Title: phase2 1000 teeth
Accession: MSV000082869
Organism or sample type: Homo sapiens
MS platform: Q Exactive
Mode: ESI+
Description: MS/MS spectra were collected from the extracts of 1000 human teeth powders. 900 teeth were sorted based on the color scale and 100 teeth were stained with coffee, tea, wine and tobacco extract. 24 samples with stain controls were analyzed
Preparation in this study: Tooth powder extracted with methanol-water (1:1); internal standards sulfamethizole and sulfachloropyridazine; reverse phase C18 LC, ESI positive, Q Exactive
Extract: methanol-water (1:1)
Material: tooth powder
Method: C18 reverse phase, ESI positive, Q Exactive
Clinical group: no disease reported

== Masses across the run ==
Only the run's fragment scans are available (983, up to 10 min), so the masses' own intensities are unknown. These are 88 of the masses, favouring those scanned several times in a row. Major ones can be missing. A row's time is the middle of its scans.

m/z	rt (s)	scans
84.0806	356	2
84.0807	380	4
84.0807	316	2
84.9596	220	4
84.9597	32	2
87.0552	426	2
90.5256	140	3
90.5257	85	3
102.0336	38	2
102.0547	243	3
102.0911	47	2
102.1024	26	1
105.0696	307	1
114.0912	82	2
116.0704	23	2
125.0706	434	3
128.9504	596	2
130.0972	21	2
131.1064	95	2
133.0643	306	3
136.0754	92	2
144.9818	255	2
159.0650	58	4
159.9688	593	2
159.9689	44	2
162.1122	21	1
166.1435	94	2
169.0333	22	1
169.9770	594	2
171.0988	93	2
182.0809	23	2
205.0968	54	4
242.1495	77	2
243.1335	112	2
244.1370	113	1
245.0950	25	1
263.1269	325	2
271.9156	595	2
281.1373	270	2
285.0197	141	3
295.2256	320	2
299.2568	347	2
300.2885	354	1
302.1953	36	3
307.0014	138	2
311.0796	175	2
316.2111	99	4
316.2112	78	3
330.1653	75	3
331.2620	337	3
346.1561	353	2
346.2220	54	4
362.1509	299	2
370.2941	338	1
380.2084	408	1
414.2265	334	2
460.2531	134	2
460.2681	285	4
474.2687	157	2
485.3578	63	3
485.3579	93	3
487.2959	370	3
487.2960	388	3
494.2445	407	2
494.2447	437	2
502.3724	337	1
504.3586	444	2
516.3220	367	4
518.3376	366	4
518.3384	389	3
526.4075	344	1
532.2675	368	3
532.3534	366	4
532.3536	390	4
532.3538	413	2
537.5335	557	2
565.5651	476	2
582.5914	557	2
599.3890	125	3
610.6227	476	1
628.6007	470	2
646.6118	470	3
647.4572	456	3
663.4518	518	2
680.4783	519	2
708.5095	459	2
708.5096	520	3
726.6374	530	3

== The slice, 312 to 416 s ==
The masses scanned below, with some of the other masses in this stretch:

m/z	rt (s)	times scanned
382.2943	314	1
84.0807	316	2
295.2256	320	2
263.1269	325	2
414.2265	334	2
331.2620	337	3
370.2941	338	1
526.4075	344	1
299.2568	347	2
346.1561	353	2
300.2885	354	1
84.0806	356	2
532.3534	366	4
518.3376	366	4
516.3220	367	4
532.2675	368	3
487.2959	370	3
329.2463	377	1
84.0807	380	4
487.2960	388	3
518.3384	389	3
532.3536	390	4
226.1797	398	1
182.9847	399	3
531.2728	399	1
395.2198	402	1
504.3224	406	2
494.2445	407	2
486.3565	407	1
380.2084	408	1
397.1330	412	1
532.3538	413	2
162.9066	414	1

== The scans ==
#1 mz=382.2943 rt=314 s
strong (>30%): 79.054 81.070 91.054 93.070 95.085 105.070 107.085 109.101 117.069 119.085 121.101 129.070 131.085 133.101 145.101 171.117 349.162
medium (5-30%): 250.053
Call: Likely formula C22H36O4 ([M+NH4]+, ion C22H40NO4+). Confidence 0.87.
Annotated peaks:
79.054 C6H7+
81.070 C6H9+
91.054 C7H7+
93.070 C7H9+
95.085 C7H11+
105.070 C8H9+
107.085 C8H11+
109.101 C8H13+
117.069 C9H9+
119.085 C9H11+
121.101 C9H13+
129.070 C10H9+
131.085 C10H11+
133.101 C10H13+
145.101 C11H13+
171.117 C13H15+

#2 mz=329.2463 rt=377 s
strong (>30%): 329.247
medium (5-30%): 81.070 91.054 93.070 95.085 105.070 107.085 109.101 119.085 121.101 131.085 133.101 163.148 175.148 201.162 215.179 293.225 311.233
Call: The ion is C22H33O2+. Confidence 1.00.
Annotated peaks:
81.070 C6H9+
91.054 C7H7+
93.070 C7H9+
95.085 C7H11+
105.070 C8H9+
107.085 C8H11+
109.101 C8H13+
119.085 C9H11+
121.101 C9H13+
131.085 C10H11+
133.101 C10H13+
163.148 C12H19+
175.148 C13H19+
215.179 C16H23+
293.225 C22H29+ (loss of 2 H2O)
329.247 precursor

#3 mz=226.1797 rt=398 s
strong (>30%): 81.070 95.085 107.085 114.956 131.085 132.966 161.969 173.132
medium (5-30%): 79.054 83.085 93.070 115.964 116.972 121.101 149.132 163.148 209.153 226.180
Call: Ion formula probably C13H24NO2+. Confidence 0.88.
Annotated peaks:
79.054 C6H7+
81.070 C6H9+
83.085 C6H11+
93.070 C7H9+
95.085 C7H11+
107.085 C8H11+
121.101 C9H13+
131.085 C10H11+
149.132 C11H17+ (loss of C2H7NO2)
163.148 C12H19+ (loss of CH5NO2)
173.132 C13H17+ (loss of 2 H2O + NH3)
209.153 C13H21O2+ (loss of NH3)
226.180 precursor

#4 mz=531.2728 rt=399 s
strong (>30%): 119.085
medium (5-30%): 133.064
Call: Formula candidates: C33H39O6+, score 0.82. The first would be C33H38O6 as [M+H]+. If C33H39O6+: peaks explained: 133.064 C9H9O+, 119.085 C9H11+. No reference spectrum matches.

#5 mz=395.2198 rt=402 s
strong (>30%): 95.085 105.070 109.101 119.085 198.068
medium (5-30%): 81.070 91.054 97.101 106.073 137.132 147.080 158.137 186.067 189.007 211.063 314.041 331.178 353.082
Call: Fragments with one fitting formula: 137.132 C10H17+, 119.085 C9H11+, 109.101 C8H13+, 105.070 C8H9+, 97.101 C7H13+, 95.085 C7H11+, 91.054 C7H7+, 81.070 C6H9+. Often a marker: 91.054 (benzyl or tropylium); isomers are possible. Formula candidates: C17H35N2O6S+, score 0.12. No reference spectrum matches.

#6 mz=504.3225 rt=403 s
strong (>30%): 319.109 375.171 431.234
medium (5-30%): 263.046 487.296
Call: Tentatively CC(C)(C)c1cc2c(c(C(C)(C)C)c1)OP(=O)(O)Oc1c(cc(C(C)(C)C)cc1C(C)(C)C)C2 (C29H43O4P, [M+NH4]+). Confidence 0.63.
Annotated peaks:
263.046 C13H12O4P+
319.109 C17H20O4P+
375.171 C21H28O4P+
431.234 C25H36O4P+ (loss of C4H11N)
487.296 C29H44O4P+ (loss of NH3)
Ranked candidates for C29H43O4P [M+NH4]+:
CC(C)(C)c1cc2c(c(C(C)(C)C)c1)OP(=O)(O)Oc1c(cc(C(C)(C)C)cc1C(C)(C)C)C2 (63%)
not listed (37%)

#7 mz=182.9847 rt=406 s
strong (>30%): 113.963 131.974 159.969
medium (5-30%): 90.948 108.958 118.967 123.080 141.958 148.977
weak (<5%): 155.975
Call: Likely inorganic or metal-containing ion. Confidence 0.80.

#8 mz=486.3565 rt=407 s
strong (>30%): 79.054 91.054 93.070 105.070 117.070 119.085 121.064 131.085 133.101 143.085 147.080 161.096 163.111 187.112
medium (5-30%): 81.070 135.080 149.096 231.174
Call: Ion formula probably C30H48NO4+. Confidence 0.74.
Annotated peaks:
79.054 C6H7+
81.070 C6H9+
91.054 C7H7+
93.070 C7H9+
105.070 C8H9+
117.070 C9H9+
119.085 C9H11+
121.064 C8H9O+
131.085 C10H11+
133.101 C10H13+
135.080 C9H11O+
143.085 C11H11+
147.080 C10H11O+
149.096 C10H13O+
161.096 C11H13O+
163.111 C11H15O+
187.112 C13H15O+
231.174 C16H23O+

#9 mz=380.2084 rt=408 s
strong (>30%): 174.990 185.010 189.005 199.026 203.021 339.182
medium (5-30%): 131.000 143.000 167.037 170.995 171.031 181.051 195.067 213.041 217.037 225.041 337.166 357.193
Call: Likely metal adduct ion. Confidence 0.87.

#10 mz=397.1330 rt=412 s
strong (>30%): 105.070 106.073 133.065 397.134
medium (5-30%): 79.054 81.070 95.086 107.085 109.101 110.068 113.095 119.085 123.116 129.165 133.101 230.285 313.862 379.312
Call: Fragments with one fitting formula: 133.101 C10H13+, 123.116 C9H15+, 119.085 C9H11+, 109.101 C8H13+, 107.085 C8H11+, 105.070 C8H9+, 95.086 C7H11+, 81.070 C6H9+, 79.054 C6H7+. No confident formula. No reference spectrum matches.

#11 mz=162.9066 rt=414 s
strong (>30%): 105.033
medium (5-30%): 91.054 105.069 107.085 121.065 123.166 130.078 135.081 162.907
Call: No confident formula. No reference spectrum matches.

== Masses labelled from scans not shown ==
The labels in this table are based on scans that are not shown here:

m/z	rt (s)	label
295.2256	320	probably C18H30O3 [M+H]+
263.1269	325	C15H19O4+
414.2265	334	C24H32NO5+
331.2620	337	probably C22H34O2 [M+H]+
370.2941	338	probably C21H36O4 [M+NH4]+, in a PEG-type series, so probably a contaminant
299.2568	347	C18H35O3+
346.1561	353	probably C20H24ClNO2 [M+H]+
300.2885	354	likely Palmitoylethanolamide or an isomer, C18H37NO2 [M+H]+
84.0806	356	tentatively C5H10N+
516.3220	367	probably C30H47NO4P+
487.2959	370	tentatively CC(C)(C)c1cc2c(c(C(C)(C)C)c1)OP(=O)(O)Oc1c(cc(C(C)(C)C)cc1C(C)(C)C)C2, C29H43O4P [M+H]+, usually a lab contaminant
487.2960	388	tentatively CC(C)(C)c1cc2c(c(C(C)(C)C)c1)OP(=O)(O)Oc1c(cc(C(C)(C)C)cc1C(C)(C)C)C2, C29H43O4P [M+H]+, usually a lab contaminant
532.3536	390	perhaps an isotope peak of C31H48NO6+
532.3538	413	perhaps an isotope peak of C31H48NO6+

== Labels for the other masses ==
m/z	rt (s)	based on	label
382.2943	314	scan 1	probably C22H36O4 [M+NH4]+
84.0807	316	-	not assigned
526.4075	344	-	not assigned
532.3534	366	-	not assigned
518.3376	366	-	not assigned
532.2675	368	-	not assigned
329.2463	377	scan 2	C22H33O2+
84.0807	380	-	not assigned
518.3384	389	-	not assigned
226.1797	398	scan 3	tentatively C13H24NO2+
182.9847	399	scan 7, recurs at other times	probably an inorganic or metal-containing ion (perhaps background, or a peak's tail)
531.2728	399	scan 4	not assigned
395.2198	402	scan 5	not assigned
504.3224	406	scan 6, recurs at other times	tentatively CC(C)(C)c1cc2c(c(C(C)(C)C)c1)OP(=O)(O)Oc1c(cc(C(C)(C)C)cc1C(C)(C)C)C2, C29H43O4P [M+NH4]+, usually a lab contaminant (perhaps background, or a peak's tail)
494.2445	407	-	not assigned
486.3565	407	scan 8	tentatively C30H48NO4+
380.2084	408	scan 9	probably a metal adduct ion
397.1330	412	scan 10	not assigned
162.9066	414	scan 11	not assigned